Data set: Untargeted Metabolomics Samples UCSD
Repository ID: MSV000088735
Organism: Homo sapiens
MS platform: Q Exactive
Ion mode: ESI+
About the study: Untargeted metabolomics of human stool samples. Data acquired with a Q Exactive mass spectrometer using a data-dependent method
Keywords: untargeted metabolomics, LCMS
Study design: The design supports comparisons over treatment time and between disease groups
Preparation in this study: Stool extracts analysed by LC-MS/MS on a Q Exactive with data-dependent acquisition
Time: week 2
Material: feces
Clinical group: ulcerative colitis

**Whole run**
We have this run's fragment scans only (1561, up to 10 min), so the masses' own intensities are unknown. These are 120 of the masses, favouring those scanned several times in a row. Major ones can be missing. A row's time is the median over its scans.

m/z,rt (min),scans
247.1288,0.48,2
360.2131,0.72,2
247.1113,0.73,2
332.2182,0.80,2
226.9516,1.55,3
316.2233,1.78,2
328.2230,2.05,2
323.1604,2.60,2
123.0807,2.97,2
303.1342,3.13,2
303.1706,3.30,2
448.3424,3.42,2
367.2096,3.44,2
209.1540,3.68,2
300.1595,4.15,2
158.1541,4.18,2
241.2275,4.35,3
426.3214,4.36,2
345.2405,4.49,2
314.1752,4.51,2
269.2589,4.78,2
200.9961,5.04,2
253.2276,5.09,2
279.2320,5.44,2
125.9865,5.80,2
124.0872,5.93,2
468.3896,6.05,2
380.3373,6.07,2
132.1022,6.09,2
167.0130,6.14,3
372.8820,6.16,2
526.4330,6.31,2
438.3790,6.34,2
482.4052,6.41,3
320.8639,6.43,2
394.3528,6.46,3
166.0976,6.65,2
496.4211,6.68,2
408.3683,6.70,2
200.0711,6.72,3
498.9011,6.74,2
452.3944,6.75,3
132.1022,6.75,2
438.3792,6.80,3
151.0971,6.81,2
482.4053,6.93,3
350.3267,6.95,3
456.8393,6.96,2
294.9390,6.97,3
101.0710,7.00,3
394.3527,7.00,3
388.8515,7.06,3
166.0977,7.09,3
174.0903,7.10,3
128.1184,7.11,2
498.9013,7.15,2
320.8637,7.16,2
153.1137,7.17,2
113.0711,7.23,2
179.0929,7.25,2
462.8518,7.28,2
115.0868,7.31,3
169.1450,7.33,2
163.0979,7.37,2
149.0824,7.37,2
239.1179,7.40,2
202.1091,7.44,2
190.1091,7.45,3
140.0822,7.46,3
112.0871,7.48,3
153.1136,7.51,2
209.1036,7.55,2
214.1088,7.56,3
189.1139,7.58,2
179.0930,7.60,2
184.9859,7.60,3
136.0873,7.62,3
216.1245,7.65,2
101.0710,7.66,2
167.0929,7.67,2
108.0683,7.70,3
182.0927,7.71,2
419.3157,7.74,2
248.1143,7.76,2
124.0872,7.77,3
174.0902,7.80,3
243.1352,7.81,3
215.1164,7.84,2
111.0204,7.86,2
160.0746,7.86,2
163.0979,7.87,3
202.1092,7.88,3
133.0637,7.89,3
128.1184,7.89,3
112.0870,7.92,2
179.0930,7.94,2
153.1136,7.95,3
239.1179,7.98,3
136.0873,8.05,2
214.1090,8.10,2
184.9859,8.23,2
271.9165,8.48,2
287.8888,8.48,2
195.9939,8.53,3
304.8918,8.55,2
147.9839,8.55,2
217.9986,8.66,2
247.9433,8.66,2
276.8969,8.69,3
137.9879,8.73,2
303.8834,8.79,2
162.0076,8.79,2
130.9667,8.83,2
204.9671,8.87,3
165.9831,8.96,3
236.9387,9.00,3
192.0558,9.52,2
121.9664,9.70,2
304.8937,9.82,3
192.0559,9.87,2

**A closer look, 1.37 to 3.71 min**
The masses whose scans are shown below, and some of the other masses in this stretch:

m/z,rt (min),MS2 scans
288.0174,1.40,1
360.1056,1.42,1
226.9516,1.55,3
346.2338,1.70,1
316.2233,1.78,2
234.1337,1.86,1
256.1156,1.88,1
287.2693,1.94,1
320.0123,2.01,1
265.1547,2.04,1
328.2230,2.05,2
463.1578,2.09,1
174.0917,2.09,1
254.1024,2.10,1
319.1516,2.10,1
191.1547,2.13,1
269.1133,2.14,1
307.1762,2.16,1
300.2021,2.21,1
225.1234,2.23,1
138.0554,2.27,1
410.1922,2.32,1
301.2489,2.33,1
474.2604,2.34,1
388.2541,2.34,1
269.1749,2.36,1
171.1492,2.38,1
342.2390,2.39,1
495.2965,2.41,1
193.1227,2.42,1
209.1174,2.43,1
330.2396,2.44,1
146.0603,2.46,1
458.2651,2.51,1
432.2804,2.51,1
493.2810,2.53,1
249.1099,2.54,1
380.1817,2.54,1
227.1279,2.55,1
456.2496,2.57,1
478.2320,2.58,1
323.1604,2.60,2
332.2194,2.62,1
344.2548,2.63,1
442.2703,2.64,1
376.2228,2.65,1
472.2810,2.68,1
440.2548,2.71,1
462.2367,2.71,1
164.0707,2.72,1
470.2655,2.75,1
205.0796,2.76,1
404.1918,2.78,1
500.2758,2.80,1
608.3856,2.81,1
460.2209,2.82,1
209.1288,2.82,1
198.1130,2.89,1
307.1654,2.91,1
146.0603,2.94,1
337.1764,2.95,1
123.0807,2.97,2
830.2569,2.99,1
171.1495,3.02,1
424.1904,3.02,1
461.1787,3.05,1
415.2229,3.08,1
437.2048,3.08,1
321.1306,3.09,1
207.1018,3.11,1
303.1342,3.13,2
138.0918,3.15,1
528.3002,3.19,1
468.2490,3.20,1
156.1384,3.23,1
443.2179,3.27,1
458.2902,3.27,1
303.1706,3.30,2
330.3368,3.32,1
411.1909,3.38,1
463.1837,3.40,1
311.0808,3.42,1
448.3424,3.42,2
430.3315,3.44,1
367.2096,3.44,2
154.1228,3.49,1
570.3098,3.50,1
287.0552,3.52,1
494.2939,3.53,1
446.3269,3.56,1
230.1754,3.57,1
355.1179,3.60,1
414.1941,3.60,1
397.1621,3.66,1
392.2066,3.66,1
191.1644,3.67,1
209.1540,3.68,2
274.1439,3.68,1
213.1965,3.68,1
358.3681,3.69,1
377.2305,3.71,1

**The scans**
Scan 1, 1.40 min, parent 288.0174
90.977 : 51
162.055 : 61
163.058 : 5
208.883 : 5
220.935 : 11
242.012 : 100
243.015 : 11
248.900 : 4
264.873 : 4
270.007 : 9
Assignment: Likely formula C10H9NO7S ([M+H]+, ion C10H10NO7S+). Estimated probability 0.95.
Structure candidates for C10H9NO7S [M+H]+, most likely first:
- O=C(O)CC1C(=O)Nc2ccc(OS(=O)(=O)O)cc21 (in silico) 0.11
- none of these 0.89
Annotated peaks:
- m/z 162.055 C9H8NO2+ loss of CH2O5S
- m/z 242.012 C9H8NO5S+ loss of CH2O2
- m/z 270.007 C10H8NO6S+ loss of H2O

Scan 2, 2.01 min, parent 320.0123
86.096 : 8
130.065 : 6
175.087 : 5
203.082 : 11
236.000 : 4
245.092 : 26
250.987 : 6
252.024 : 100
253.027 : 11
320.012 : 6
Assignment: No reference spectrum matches. No confident formula. By mass alone: 86.096 C5H12N+.

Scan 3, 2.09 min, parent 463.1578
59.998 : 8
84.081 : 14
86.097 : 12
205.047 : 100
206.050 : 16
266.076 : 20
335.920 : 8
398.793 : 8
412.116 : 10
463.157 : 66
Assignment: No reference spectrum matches. No confident formula. By mass alone: 86.097 C5H12N+, 84.081 C5H10N+.

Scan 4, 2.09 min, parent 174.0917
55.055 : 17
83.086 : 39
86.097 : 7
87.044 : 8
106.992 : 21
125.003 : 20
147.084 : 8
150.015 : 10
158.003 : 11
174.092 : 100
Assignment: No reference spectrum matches. No confident formula. By mass alone: 55.055 C4H7+.

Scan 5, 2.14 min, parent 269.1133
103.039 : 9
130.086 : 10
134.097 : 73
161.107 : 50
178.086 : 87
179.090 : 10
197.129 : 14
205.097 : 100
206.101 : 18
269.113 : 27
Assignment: Likely formula C12H16N2O5 ([M+H]+, ion C12H17N2O5+). Estimated probability 0.98. Likely class: Carboxylic acids and derivatives.
Structure candidates for C12H16N2O5 [M+H]+, most likely first:
- NC(CCCCn1c(C=O)ccc1C(=O)O)C(=O)O (in silico) 0.18
- none of these 0.82
Annotated peaks:
- m/z 103.039 C4H7O3+ loss of C8H10N2O2
- m/z 130.086 C6H12NO2+ loss of C6H5NO3
- m/z 134.097 C9H12N+ loss of C3H5NO5
- m/z 161.107 C10H13N2+ loss of C2H4O5
- m/z 178.086 C10H12NO2+ loss of C2H5NO3
- m/z 197.129 C10H17N2O2+ loss of C2O3
- m/z 205.097 C11H13N2O2+ loss of CH2O2 + H2O
- m/z 269.113 C12H17N2O5+ (precursor)

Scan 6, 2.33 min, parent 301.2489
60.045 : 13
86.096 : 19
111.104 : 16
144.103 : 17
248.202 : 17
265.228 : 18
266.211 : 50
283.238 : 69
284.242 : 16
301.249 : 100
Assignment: Tentative composition C16H33N2O3+. Estimated probability 0.88.
Annotated peaks:
- m/z 60.045 C2H6NO+
- m/z 86.096 C5H12N+
- m/z 144.103 C7H14NO2+ loss of C9H19NO
- m/z 248.202 C16H26NO+ loss of 2 H2O + NH3
- m/z 265.228 C16H29N2O+ loss of 2 H2O
- m/z 266.211 C16H28NO2+ loss of H2O + NH3
- m/z 283.238 C16H31N2O2+ loss of H2O
- m/z 301.249 C16H33N2O3+ (precursor)

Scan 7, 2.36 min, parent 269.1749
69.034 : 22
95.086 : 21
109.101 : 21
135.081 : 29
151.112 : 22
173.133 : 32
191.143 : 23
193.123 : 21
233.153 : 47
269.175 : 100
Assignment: Likely formula C15H24O4 ([M+H]+, ion C15H25O4+). Estimated probability 0.84.
Structure candidates for C15H24O4 [M+H]+, most likely first:
- Deoxydihydro-artemisinin, CC1CCC2C(C)C(O)OC3OC4(C)CCC1C32O4 0.10
- CC1CCC2C(C)COC3OC4(C)CCC1C32OO4 0.03
- none of these 0.87
Annotated peaks:
- m/z 69.034 C4H5O+
- m/z 95.086 C7H11+ loss of C8H14O4
- m/z 109.101 C8H13+ loss of C7H12O4
- m/z 135.081 C9H11O+ loss of C6H14O3
- m/z 151.112 C10H15O+ loss of C5H10O3
- m/z 173.133 C13H17+
- m/z 191.143 C13H19O+ loss of C2H6O3
- m/z 193.123 C12H17O2+ loss of C3H8O2
- m/z 233.153 C15H21O2+ loss of 2 H2O
- m/z 269.175 C15H25O4+ (precursor)

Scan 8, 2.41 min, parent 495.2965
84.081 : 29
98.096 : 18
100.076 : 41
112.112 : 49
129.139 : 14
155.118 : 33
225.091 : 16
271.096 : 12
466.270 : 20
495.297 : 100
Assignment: Likely formula C28H38N4O4 ([M+H]+, ion C28H39N4O4+). Estimated probability 0.95. Likely class: Macrolactams.
Structure candidates for C28H38N4O4 [M+H]+, most likely first:
- O=C1CC2NCCCNCCCCN(CCCN1)C(=O)CCc1ccc(O)c(c1)Oc1ccc2cc1 (in silico) 0.17
- O=C1CC2NCCCNCCCCN(CCCN1)C(=O)C(Cc1ccc(O)cc1)c1cc2ccc1O (in silico) 0.03
- none of these 0.80
Annotated peaks:
- m/z 84.081 C5H10N+
- m/z 98.096 C6H12N+
- m/z 100.076 C5H10NO+
- m/z 112.112 C7H14N+
- m/z 129.139 C7H17N2+
- m/z 155.118 C8H15N2O+
- m/z 225.091 C15H13O2+
- m/z 271.096 C16H15O4+
- m/z 466.270 C27H36N3O4+ loss of CH3N
- m/z 495.297 C28H39N4O4+ (precursor)

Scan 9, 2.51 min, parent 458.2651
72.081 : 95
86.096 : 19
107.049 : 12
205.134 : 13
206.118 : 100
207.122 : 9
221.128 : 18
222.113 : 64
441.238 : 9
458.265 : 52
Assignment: Likely formula C25H35N3O5 ([M+H]+, ion C25H36N3O5+). Estimated probability 0.98.
Structure candidates for C25H35N3O5 [M+H]+, most likely first:
- NCCCCN(CCCNC(=O)CCc1ccc(O)cc1)C(=O)CCc1ccc(O)c(O)c1 (in silico) 0.10
- NCCCCN(CCCNC(=O)CCc1ccc(O)c(O)c1)C(=O)CCc1ccc(O)cc1 (in silico) 0.06
- none of these 0.84
Annotated peaks:
- m/z 72.081 C4H10N+
- m/z 86.096 C5H12N+
- m/z 107.049 C7H7O+
- m/z 205.134 C12H17N2O+
- m/z 206.118 C12H16NO2+
- m/z 221.128 C12H17N2O2+
- m/z 222.113 C12H16NO3+
- m/z 441.238 C25H33N2O5+ loss of NH3
- m/z 458.265 C25H36N3O5+ (precursor)

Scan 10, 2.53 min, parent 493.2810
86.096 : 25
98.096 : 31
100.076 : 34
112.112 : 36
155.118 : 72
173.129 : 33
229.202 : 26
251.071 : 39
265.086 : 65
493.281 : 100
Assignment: Tentatively O=C1C2c3cc(ccc3OC2c2ccc(O)cc2)C2CC(O)=NCCCN1CCCCNCCCN2 or a related isomer (C28H36N4O4, [M+H]+). Estimated probability 0.51.
Structure candidates for C28H36N4O4 [M+H]+, most likely first:
- O=C1C2c3cc(ccc3OC2c2ccc(O)cc2)C2CC(O)=NCCCN1CCCCNCCCN2 0.37
- O=C1CC2NCCCNCCCCN(CCCN1)C(=O)C=Cc1ccc(O)c(c1)Oc1ccc2cc1 0.06
- O=C1CC2NCCCCNCCCN(CCCN1)C(=O)C1c3cc2ccc3OC1c1ccc(O)cc1 0.04
- O=C1CC2NCCCNCCCCN(CCCN1)C(=O)C1c3c(cccc32)OC1c1ccc(O)cc1 0.04
- none of these 0.49
Annotated peaks:
- m/z 86.096 C5H12N+
- m/z 98.096 C6H12N+
- m/z 100.076 C5H10NO+
- m/z 112.112 C7H14N+
- m/z 155.118 C8H15N2O+
- m/z 173.129 C8H17N2O2+
- m/z 229.202 C11H25N4O+
- m/z 251.071 C16H11O3+
- m/z 265.086 C17H13O3+
- m/z 493.281 C28H37N4O4+ (precursor)

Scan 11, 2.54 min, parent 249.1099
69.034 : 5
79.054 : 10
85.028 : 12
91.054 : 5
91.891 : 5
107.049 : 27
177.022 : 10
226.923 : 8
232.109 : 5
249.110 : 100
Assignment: Tentative composition C12H18NaO4+. Estimated probability 0.75.
Structure candidates for C12H18O4 [M+Na]+, most likely first:
- diethyl (1R,2R)-cyclohex-4-ene-1,2-dicarboxylate, CCOC(=O)C1CC=CCC1C(=O)OCC 0.13
- none of these 0.87
Annotated peaks:
- m/z 69.034 C4H5O+ loss of C8H13NaO3
- m/z 79.054 C6H7+ loss of C6H11NaO4
- m/z 85.028 C4H5O2+ loss of C8H13NaO2
- m/z 91.054 C7H7+ loss of C5H11NaO4
- m/z 107.049 C7H7O+ loss of C5H11NaO3
- m/z 249.110 C12H18NaO4+ (precursor)

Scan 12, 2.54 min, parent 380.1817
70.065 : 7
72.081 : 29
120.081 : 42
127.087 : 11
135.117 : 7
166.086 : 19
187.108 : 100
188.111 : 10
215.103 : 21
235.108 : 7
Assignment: Tentatively Asp-Val-Phe, CC(C)C(NC(=O)C(N)CC(=O)O)C(=O)NC(Cc1ccccc1)C(=O)O or a related isomer (C18H25N3O6, [M+H]+). Estimated probability 0.69. Likely class: Polypeptides.
Annotated peaks:
- m/z 70.065 C4H8N+
- m/z 72.081 C4H10N+
- m/z 120.081 C8H10N+
- m/z 127.087 C6H11N2O+
- m/z 135.117 C10H15+
- m/z 166.086 C9H12NO2+
- m/z 187.108 C8H15N2O3+ loss of C10H11NO3
- m/z 215.103 C9H15N2O4+ loss of C9H11NO2
- m/z 235.108 C12H15N2O3+ loss of C6H11NO3

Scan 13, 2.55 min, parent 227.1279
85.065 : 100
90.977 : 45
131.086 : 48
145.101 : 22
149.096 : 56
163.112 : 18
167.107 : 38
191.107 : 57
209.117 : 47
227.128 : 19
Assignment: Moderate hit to 12-hydroxyjasmonic acid, O=C(O)CC1CCC(=O)C1CC=CCCO; C12H18O4 as [M+H]+. The formula is firmer than the structure.
Annotated peaks:
- m/z 85.065 C5H9O+ loss of C7H10O3
- m/z 131.086 C10H11+
- m/z 145.101 C11H13+
- m/z 149.096 C10H13O+ loss of C2H6O3
- m/z 163.112 C11H15O+ loss of CH2O2 + H2O
- m/z 167.107 C10H15O2+ loss of C2H4O2
- m/z 191.107 C12H15O2+ loss of 2 H2O
- m/z 209.117 C12H17O3+ loss of H2O
- m/z 227.128 C12H19O4+ (precursor)

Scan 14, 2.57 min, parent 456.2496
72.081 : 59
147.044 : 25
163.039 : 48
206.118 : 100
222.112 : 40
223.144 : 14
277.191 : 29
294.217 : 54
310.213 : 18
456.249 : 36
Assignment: Likely formula C25H33N3O5 ([M+H]+, ion C25H34N3O5+). Estimated probability 0.96.
Structure candidates for C25H33N3O5 [M+H]+, most likely first:
- NCCCCN(CCCNC(=O)CCc1ccc(O)cc1)C(=O)C=Cc1ccc(O)c(O)c1 (in silico) 0.12
- O=C(C=Cc1ccc(O)c(O)c1)NCCCCNCCCNC(=O)CCc1ccc(O)cc1 (in silico) 0.05
- none of these 0.83
Annotated peaks:
- m/z 72.081 C4H10N+
- m/z 147.044 C9H7O2+
- m/z 163.039 C9H7O3+
- m/z 206.118 C12H16NO2+
- m/z 222.112 C12H16NO3+
- m/z 223.144 C12H19N2O2+
- m/z 277.191 C16H25N2O2+ loss of C9H9NO3
- m/z 294.217 C16H28N3O2+ loss of C9H6O3
- m/z 310.213 C16H28N3O3+ loss of C9H6O2
- m/z 456.249 C25H34N3O5+ (precursor)

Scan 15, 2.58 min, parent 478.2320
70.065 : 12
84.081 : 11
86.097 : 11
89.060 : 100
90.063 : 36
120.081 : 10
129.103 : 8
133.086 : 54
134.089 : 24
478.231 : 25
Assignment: Appears at about the same time as scan 14, and the two masses fit one molecule, C25H33N3O5, as [M+H]+ there and [M+Na]+ here. The ion is then C25H33N3NaO5+.
Annotated peaks:
- m/z 70.065 C4H8N+
- m/z 84.081 C5H10N+
- m/z 86.097 C5H12N+
- m/z 120.081 C8H10N+
- m/z 129.103 C6H13N2O+
- m/z 478.231 C25H33N3NaO5+ (precursor)

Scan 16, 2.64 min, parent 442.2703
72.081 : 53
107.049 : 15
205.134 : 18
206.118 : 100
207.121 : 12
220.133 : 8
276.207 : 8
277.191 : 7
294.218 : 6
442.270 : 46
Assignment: Likely formula C25H35N3O4 ([M+H]+, ion C25H36N3O4+). Estimated probability 0.96. Likely class: Phenols.
Structure candidates for C25H35N3O4 [M+H]+, most likely first:
- NCCCCN(CCCNC(=O)CCc1ccc(O)cc1)C(=O)CCc1ccc(O)cc1 (in silico) 0.17
- O=C(CCc1ccc(O)cc1)NCCCCNCCCNC(=O)CCc1ccc(O)cc1 (in silico) 0.03
- none of these 0.80
Annotated peaks:
- m/z 72.081 C4H10N+
- m/z 107.049 C7H7O+
- m/z 205.134 C12H17N2O+
- m/z 206.118 C12H16NO2+
- m/z 220.133 C13H18NO2+
- m/z 276.207 C16H26N3O+ loss of C9H10O3
- m/z 277.191 C16H25N2O2+ loss of C9H11NO2
- m/z 294.218 C16H28N3O2+ loss of C9H8O2
- m/z 442.270 C25H36N3O4+ (precursor)

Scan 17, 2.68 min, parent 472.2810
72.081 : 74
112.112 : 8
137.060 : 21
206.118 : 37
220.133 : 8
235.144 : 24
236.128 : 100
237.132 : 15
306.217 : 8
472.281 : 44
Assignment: Likely formula C26H37N3O5 ([M+H]+, ion C26H38N3O5+). Estimated probability 0.94.
Structure candidates for C26H37N3O5 [M+H]+, most likely first:
- COc1cc(CCC(=O)NCCCN(CCCCN)C(=O)CCc2ccc(O)cc2)ccc1O (in silico) 0.12
- COc1cc(CCC(=O)N(CCCCN)CCCNC(=O)CCc2ccc(O)cc2)ccc1O (in silico) 0.05
- none of these 0.83
Annotated peaks:
- m/z 72.081 C4H10N+
- m/z 112.112 C7H14N+
- m/z 137.060 C8H9O2+
- m/z 206.118 C12H16NO2+
- m/z 220.133 C13H18NO2+
- m/z 235.144 C13H19N2O2+
- m/z 236.128 C13H18NO3+
- m/z 306.217 C17H28N3O2+ loss of C9H10O3
- m/z 472.281 C26H38N3O5+ (precursor)

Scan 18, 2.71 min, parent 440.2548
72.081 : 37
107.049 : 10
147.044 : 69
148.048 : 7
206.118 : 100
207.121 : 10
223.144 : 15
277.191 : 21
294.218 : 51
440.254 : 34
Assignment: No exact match. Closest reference: Dicoumaroyl Spermidine, O=C(C=Cc1ccc(O)cc1)NCCCCNCCCNC(=O)C=Cc1ccc(O)cc1 ([M+H]+ 438.2387), shifted by +2.0157 (+H2). Likely C25H33N3O4, observed as [M+H]+. Suggests two more hydrogens (a reduced form). The formula is firmer than the structure.
Annotated peaks:
- m/z 72.081 C4H10N+
- m/z 147.044 C9H7O2+
- m/z 206.118 C12H16NO2+
- m/z 223.144 C12H19N2O2+
- m/z 277.191 C16H25N2O2+ loss of C9H9NO2
- m/z 294.218 C16H28N3O2+ loss of C9H6O2
- m/z 440.254 C25H34N3O4+ (precursor)

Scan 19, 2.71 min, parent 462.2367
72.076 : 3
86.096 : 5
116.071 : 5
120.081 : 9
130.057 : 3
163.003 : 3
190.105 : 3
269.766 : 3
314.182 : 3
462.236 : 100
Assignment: Elutes with scan 18, and the two masses fit one molecule, C25H33N3O4, as [M+H]+ there and [M+Na]+ here. The ion is then C25H33N3NaO4+.
Annotated peaks:
- m/z 86.096 C5H12N+
- m/z 116.071 C5H10NO2+
- m/z 120.081 C8H10N+
- m/z 462.236 C25H33N3NaO4+ (precursor)

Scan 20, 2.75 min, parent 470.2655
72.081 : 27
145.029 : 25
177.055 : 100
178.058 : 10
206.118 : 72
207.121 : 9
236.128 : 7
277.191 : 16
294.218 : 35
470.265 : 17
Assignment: Level 3: related to the [M+H]+ ion of Di-feruloyl-spermidine, COc1cc(C=CC(=O)NCCCCNCCCNC(=O)C=Cc2ccc(O)c(OC)c2)ccc1O, with -CO (-27.9949 Da). So [M+H]+ of C26H35N3O5. The scaffold is a hypothesis.
Annotated peaks:
- m/z 145.029 C9H5O2+
- m/z 177.055 C10H9O3+
- m/z 206.118 C12H16NO2+
- m/z 277.191 C16H25N2O2+ loss of C10H11NO3
- m/z 294.218 C16H28N3O2+ loss of C10H8O3
- m/z 470.265 C26H36N3O5+ (precursor)

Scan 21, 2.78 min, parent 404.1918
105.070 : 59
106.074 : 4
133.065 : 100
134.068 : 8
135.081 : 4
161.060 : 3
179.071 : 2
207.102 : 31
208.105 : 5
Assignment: Tentative composition C18H30NO9+. Estimated probability 0.82.
Annotated peaks:
- m/z 105.070 C8H9+
- m/z 133.065 C9H9O+
- m/z 207.102 C12H15O3+ loss of C6H15NO6

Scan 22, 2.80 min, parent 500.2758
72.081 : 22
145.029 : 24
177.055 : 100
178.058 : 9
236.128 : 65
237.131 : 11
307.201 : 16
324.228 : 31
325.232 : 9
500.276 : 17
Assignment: Level 3: related to the [M+H]+ ion of Di-feruloyl-spermidine, COc1cc(C=CC(=O)NCCCCNCCCNC(=O)C=Cc2ccc(O)c(OC)c2)ccc1O, with +H2 (+2.0157 Da). So [M+H]+ of C27H37N3O6. Reads as two more hydrogens (a reduced form). Treat the relationship as a lead only.
Annotated peaks:
- m/z 145.029 C9H5O2+
- m/z 177.055 C10H9O3+
- m/z 236.128 C13H18NO3+
- m/z 307.201 C17H27N2O3+ loss of C10H11NO3
- m/z 324.228 C17H30N3O3+ loss of C10H8O3
- m/z 500.276 C27H38N3O6+ (precursor)

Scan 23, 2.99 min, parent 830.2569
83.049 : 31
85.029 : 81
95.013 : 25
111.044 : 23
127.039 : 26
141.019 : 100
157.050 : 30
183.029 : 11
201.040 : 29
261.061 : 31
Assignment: Likely formula C32H44O24 ([M+NH4]+, ion C32H48NO24+). Estimated probability 0.79.
Annotated peaks:
- m/z 83.049 C5H7O+
- m/z 85.029 C4H5O2+
- m/z 95.013 C5H3O2+
- m/z 111.044 C6H7O2+
- m/z 127.039 C6H7O3+
- m/z 141.019 C6H5O4+
- m/z 157.050 C7H9O4+
- m/z 183.029 C8H7O5+
- m/z 201.040 C8H9O6+
- m/z 261.061 C10H13O8+

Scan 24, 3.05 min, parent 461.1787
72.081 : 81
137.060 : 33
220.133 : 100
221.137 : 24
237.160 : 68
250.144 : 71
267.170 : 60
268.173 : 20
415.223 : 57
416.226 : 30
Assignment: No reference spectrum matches. No confident formula. By mass alone: 137.060 C8H9O2+, 72.081 C4H10N+.

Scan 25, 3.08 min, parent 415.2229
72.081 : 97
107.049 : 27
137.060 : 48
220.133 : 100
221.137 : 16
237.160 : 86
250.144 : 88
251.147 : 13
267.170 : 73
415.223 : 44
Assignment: Likely formula C23H30N2O5 ([M+H]+, ion C23H31N2O5+). Estimated probability 1.00. Likely class: Phenols.
Structure candidates for C23H30N2O5 [M+H]+, most likely first:
- COc1cc(CCC(=O)NCCCCNC(=O)CCc2ccc(O)cc2)ccc1O (in silico) 0.21
- none of these 0.79
Annotated peaks:
- m/z 72.081 C4H10N+
- m/z 107.049 C7H7O+
- m/z 137.060 C8H9O2+
- m/z 220.133 C13H18NO2+ loss of C10H13NO3
- m/z 237.160 C13H21N2O2+ loss of C10H10O3
- m/z 250.144 C14H20NO3+ loss of C9H11NO2
- m/z 267.170 C14H23N2O3+ loss of C9H8O2
- m/z 415.223 C23H31N2O5+ (precursor)

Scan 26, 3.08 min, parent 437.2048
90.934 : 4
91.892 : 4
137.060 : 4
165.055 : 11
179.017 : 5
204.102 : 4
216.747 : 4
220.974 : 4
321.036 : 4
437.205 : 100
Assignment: Appears at about the same time as scan 25, and together they fit one molecule, C23H30N2O5, as [M+H]+ there and [M+Na]+ here. The ion is then C23H30N2NaO5+.

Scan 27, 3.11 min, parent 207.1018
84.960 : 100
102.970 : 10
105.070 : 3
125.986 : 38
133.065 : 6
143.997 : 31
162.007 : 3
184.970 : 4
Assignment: Reads as calcium adduct ion (CaC6H19N2O3+). Estimated probability 0.64.

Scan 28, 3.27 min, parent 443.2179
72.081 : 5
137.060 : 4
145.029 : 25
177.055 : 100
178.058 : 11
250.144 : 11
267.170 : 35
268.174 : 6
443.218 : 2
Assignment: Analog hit: Diferuloyl putrescine | COc1cc(C=CC(=O)NCCCCNC(=O)C=Cc2ccc(O)c(OC)c2)ccc1O | [M+H]+ | delta +2.0157 | +H2. That gives C24H30N2O6 ([M+H]+). Most simply two more hydrogens (a reduced form), position undetermined. The formula is firmer than the structure.
Annotated peaks:
- m/z 145.029 C9H5O2+
- m/z 177.055 C10H9O3+
- m/z 250.144 C14H20NO3+ loss of C10H11NO3
- m/z 267.170 C14H23N2O3+ loss of C10H8O3
- m/z 443.218 C24H31N2O6+ (precursor)

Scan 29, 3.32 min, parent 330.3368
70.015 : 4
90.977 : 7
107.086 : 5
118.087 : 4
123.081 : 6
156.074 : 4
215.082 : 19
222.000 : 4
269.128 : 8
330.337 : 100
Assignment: Tentative composition C20H44NO2+.

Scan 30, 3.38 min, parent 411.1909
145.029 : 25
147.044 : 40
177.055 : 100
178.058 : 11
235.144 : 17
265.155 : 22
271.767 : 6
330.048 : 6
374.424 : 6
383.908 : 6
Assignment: Likely formula C23H26N2O5 ([M+H]+, ion C23H27N2O5+). Estimated probability 0.92. Likely class: Cinnamic acids and derivatives.
Structure candidates for C23H26N2O5 [M+H]+, most likely first:
- COc1cc(C=CC(=O)NCCCCNC(=O)C=Cc2ccc(O)cc2)ccc1O 0.52
- Coumaroyl feruloylputrescine, COc1cc(C=CC(=O)N(CCCCN)C(=O)C=Cc2ccc(O)cc2)ccc1O 0.06
- none of these 0.42
Annotated peaks:
- m/z 145.029 C9H5O2+
- m/z 147.044 C9H7O2+
- m/z 177.055 C10H9O3+
- m/z 235.144 C13H19N2O2+ loss of C10H8O3
- m/z 265.155 C14H21N2O3+ loss of C9H6O2

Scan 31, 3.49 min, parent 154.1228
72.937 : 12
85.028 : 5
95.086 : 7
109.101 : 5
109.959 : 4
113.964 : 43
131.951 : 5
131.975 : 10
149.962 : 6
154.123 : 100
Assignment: Reads as inorganic or metal-containing ion. Estimated probability 0.80.

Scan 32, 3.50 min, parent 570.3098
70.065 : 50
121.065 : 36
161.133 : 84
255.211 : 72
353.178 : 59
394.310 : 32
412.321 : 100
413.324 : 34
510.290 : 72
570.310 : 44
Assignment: Likely formula C29H47NO8S ([M+H]+, ion C29H48NO8S+). Estimated probability 0.91. Likely class: Steroids and steroid derivatives.
Annotated peaks:
- m/z 70.065 C4H8N+
- m/z 121.065 C8H9O+
- m/z 161.133 C12H17+
- m/z 255.211 C19H27+
- m/z 353.178 C19H29O4S+
- m/z 394.310 C27H40NO+
- m/z 412.321 C27H42NO2+ loss of C2H6O6S
- m/z 510.290 C27H44NO6S+ loss of C2H4O2
- m/z 570.310 C29H48NO8S+ (precursor)

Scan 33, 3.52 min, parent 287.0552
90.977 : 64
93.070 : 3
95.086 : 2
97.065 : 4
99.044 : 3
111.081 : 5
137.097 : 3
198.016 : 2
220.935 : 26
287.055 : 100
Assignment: Reads as inorganic or metal-containing ion. Estimated probability 0.80.

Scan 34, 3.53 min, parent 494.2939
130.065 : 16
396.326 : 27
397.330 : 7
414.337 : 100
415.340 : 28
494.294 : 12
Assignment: Likely formula C27H43NO5S ([M+H]+, ion C27H44NO5S+). Estimated probability 0.81.
Annotated peaks:
- m/z 130.065 C9H8N+
- m/z 396.326 C27H42NO+ loss of H2O4S
- m/z 414.337 C27H44NO2+ loss of SO3
- m/z 494.294 C27H44NO5S+ (precursor)

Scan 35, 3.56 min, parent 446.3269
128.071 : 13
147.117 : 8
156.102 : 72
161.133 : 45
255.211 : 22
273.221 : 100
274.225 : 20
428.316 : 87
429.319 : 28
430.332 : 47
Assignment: Ion formula C27H44NO4+; adduct and structure open. Estimated probability 1.00. Likely class: Steroids and steroid derivatives.
Annotated peaks:
- m/z 128.071 C6H10NO2+
- m/z 147.117 C11H15+
- m/z 156.102 C8H14NO2+
- m/z 161.133 C12H17+
- m/z 255.211 C19H27+ loss of C8H17NO4
- m/z 273.221 C19H29O+ loss of C8H15NO3
- m/z 428.316 C27H42NO3+ loss of H2O

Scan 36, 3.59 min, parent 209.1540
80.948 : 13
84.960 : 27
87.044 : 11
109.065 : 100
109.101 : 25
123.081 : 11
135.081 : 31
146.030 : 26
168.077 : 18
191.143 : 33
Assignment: Likely formula C13H20O2 ([M+H]+, ion C13H21O2+). Estimated probability 0.80.
Annotated peaks:
- m/z 87.044 C4H7O2+ loss of C9H14
- m/z 109.065 C7H9O+ loss of C6H12O
- m/z 109.101 C8H13+ loss of C5H8O2
- m/z 123.081 C8H11O+ loss of C5H10O
- m/z 135.081 C9H11O+ loss of C4H10O
- m/z 191.143 C13H19O+ loss of H2O

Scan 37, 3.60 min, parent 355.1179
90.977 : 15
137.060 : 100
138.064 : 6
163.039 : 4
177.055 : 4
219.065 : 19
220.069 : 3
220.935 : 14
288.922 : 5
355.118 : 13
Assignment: Likely formula C20H18O6 ([M+H]+, ion C20H19O6+). A better scan would help confirm this. Estimated probability 0.93.
Structure candidates for C20H18O6 [M+H]+, most likely first:
- COc1cc(C=CC(=O)CC(=O)C=Cc2ccc(O)c(O)c2)ccc1O 0.40
- COc1cc(C=CC(=O)CC(=O)C=Cc2c(O)cccc2O)ccc1O 0.05
- none of these 0.55
Annotated peaks:
- m/z 137.060 C8H9O2+
- m/z 177.055 C10H9O3+ loss of C10H10O3
- m/z 219.065 C12H11O4+ loss of C8H8O2
- m/z 355.118 C20H19O6+ (precursor)

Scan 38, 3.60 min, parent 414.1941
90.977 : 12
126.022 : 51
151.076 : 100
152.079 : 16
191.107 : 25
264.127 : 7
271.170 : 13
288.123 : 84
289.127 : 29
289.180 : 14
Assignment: Likely formula C20H31NO6S ([M+H]+, ion C20H32NO6S+). Estimated probability 0.91. Likely class: Benzopyrans.
Structure candidates for C20H31NO6S [M+H]+, most likely first:
- Cc1c(O)cc2c(c1C)OC(C)(CCCC(C)C(=O)NCCS(=O)(=O)O)CC2 (in silico) 0.23
- none of these 0.77
Annotated peaks:
- m/z 126.022 C2H8NO3S+
- m/z 151.076 C9H11O2+
- m/z 191.107 C12H15O2+
- m/z 264.127 C11H22NO4S+ loss of C9H10O2
- m/z 271.170 C18H23O2+
- m/z 289.180 C18H25O3+ loss of C2H7NO3S

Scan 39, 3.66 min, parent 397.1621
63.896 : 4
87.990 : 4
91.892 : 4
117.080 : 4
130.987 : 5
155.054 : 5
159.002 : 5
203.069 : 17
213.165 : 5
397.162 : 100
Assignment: Ion formula C21H26NaO6+; adduct and structure open. This ion alone may not settle the call.

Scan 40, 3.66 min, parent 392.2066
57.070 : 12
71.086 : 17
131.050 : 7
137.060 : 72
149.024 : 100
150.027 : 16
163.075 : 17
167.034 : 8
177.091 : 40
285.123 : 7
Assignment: Tentatively Hexahydrocurcumin, COc1cc(CCC(=O)CC(O)CCc2ccc(O)c(OC)c2)ccc1O (C21H26O6, [M+NH4]+). Estimated probability 0.53.
Structure candidates for C21H26O6 [M+NH4]+, most likely first:
- Hexahydrocurcumin, COc1cc(CCC(=O)CC(O)CCc2ccc(O)c(OC)c2)ccc1O 0.53
- none of these 0.47
Annotated peaks:
- m/z 57.070 C4H9+
- m/z 71.086 C5H11+
- m/z 131.050 C9H7O+
- m/z 137.060 C8H9O2+
- m/z 149.024 C8H5O3+
- m/z 163.075 C10H11O2+
- m/z 167.034 C8H7O4+
- m/z 177.091 C11H13O2+

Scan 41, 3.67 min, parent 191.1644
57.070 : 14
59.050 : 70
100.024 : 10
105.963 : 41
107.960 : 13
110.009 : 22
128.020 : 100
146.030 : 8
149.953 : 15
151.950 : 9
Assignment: Likely formula C10H22O3 ([M+H]+, ion C10H23O3+). Some main peaks are unassigned, so the spectrum may be mixed.

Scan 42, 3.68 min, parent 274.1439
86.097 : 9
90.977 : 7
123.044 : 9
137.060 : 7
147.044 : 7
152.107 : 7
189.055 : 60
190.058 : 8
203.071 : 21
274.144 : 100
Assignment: Tentatively O=C(C=CC=Cc1ccc(O)c(O)c1)N1CCCCC1 (C16H19NO3, [M+H]+). Estimated probability 0.64.
Structure candidates for C16H19NO3 [M+H]+, most likely first:
- O=C(C=CC=Cc1ccc(O)c(O)c1)N1CCCCC1 0.64
- none of these 0.36
Annotated peaks:
- m/z 86.097 C5H12N+ loss of C11H8O3
- m/z 123.044 C7H7O2+ loss of C9H13NO
- m/z 137.060 C8H9O2+ loss of C8H11NO
- m/z 147.044 C9H7O2+ loss of C7H13NO
- m/z 152.107 C9H14NO+ loss of C7H6O2
- m/z 189.055 C11H9O3+ loss of C5H11N
- m/z 203.071 C12H11O3+ loss of C4H9N
- m/z 274.144 C16H20NO3+ (precursor)

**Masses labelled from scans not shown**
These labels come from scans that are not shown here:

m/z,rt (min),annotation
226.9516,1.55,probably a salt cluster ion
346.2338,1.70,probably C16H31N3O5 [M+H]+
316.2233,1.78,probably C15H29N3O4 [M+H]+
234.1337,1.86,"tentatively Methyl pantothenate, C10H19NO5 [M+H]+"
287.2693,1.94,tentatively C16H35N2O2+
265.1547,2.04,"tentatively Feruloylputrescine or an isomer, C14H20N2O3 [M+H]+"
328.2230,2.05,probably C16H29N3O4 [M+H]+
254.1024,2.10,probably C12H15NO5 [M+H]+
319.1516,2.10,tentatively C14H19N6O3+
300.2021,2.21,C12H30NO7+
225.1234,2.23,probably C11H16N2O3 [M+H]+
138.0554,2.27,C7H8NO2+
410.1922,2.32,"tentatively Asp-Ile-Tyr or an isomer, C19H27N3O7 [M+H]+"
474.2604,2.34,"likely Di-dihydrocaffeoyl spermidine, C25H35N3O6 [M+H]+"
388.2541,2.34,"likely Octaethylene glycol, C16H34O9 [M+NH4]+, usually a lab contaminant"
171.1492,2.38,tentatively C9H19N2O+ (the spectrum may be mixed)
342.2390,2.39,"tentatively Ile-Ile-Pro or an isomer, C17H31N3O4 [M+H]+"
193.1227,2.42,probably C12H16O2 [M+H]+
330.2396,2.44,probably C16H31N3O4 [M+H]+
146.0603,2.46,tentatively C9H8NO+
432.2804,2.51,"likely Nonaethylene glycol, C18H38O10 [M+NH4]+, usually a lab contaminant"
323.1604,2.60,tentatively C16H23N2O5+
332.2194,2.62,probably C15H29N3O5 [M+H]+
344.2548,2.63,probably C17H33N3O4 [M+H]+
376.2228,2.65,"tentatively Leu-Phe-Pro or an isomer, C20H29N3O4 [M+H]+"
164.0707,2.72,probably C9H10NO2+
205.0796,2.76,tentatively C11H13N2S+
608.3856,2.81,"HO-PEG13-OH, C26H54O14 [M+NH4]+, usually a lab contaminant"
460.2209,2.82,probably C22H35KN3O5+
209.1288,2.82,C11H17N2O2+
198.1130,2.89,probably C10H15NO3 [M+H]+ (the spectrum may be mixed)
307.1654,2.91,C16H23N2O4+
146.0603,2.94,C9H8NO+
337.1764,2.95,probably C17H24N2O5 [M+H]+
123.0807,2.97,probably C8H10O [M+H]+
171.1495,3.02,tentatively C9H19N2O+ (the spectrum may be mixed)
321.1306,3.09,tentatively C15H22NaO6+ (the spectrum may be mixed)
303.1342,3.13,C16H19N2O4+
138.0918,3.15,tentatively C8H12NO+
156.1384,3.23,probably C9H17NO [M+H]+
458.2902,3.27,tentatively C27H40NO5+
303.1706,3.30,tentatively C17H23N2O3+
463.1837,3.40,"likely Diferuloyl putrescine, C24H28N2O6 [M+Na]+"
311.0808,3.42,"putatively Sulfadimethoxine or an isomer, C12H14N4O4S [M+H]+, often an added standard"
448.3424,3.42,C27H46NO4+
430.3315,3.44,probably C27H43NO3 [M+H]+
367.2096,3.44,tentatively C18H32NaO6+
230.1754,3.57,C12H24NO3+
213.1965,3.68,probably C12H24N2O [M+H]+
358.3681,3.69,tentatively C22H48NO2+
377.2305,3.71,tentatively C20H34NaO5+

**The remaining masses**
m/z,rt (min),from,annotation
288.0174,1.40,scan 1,probably C10H9NO7S [M+H]+
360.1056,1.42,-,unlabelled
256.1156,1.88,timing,probably [M+Na]+ of the molecule that gives 234.1337 (tentatively Methyl pantothenate)
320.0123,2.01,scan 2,unlabelled
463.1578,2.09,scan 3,unlabelled
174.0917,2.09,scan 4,unlabelled
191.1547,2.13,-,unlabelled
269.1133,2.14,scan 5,probably C12H16N2O5 [M+H]+
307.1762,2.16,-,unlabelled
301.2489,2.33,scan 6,tentatively C16H33N2O3+
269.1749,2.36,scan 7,probably C15H24O4 [M+H]+
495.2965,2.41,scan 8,probably C28H38N4O4 [M+H]+
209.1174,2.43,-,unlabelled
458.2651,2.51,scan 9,probably C25H35N3O5 [M+H]+
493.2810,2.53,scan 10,"tentatively O=C1C2c3cc(ccc3OC2c2ccc(O)cc2)C2CC(O)=NCCCN1CCCCNCCCN2 or an isomer, C28H36N4O4 [M+H]+"
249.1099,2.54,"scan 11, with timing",probably [M+Na]+ of the molecule that gives 227.1279 (tentatively 12-hydroxyjasmonic acid or an isomer)
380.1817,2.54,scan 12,"tentatively Asp-Val-Phe or an isomer, C18H25N3O6 [M+H]+"
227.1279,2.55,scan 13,"tentatively 12-hydroxyjasmonic acid or an isomer, C12H18O4 [M+H]+"
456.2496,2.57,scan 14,probably C25H33N3O5 [M+H]+
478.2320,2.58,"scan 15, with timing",probably [M+Na]+ of the molecule that gives 456.2496 (C25H33N3O5)
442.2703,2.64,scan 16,probably C25H35N3O4 [M+H]+
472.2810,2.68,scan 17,probably C26H37N3O5 [M+H]+
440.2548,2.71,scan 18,probably C25H33N3O4 [M+H]+
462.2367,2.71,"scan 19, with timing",probably [M+Na]+ of the molecule that gives 440.2548 (C25H33N3O4)
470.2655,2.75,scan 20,probably C26H35N3O5 [M+H]+
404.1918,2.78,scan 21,tentatively C18H30NO9+
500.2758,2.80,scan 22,probably C27H37N3O6 [M+H]+
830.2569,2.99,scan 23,probably C32H44O24 [M+NH4]+
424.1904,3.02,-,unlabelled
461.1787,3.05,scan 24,unlabelled
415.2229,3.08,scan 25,probably C23H30N2O5 [M+H]+
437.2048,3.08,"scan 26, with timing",probably [M+Na]+ of the molecule that gives 415.2229 (C23H30N2O5)
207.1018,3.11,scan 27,probably a calcium adduct ion
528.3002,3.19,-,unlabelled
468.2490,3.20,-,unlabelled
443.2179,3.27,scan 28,probably C24H30N2O6 [M+H]+
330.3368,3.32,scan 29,tentatively C20H44NO2+
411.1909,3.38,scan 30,probably C23H26N2O5 [M+H]+
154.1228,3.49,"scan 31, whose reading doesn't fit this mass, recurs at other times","unlabelled (perhaps background, or a peak's tail)"
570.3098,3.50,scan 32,probably C29H47NO8S [M+H]+
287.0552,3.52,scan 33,probably an inorganic or metal-containing ion
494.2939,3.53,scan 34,probably C27H43NO5S [M+H]+
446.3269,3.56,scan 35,C27H44NO4+
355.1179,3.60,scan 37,probably C20H18O6 [M+H]+
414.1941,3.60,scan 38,probably C20H31NO6S [M+H]+
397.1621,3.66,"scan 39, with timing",probably [M+Na]+ of the molecule that gives 392.2066 (tentatively Hexahydrocurcumin)
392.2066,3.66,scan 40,"tentatively Hexahydrocurcumin, C21H26O6 [M+NH4]+"
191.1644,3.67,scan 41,probably C10H22O3 [M+H]+ (the spectrum may be mixed)
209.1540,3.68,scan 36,probably C13H20O2 [M+H]+
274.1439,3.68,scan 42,"tentatively O=C(C=CC=Cc1ccc(O)c(O)c1)N1CCCCC1, C16H19NO3 [M+H]+"

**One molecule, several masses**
- At 1.86 min, 2 masses probably come from one molecule, tentatively Methyl pantothenate (C10H19NO5): 234.1337 [M+H]+ and 256.1156 [M+Na]+.
- At 2.55 min, 2 masses probably come from one molecule, tentatively 12-hydroxyjasmonic acid or an isomer (C12H18O4): 227.1279 [M+H]+ and 249.1099 [M+Na]+.
- At 2.57 min, 2 masses probably come from one molecule, C25H33N3O5: 456.2496 [M+H]+ and 478.2320 [M+Na]+.
- At 2.71 min, 2 masses probably come from one molecule, C25H33N3O4: 440.2548 [M+H]+ and 462.2367 [M+Na]+.
- At 3.08 min, 2 masses probably come from one molecule, C23H30N2O5: 415.2229 [M+H]+ and 437.2048 [M+Na]+.
- At 3.66 min, 2 masses probably come from one molecule, tentatively Hexahydrocurcumin (C21H26O6): 392.2066 [M+NH4]+ and 397.1621 [M+Na]+.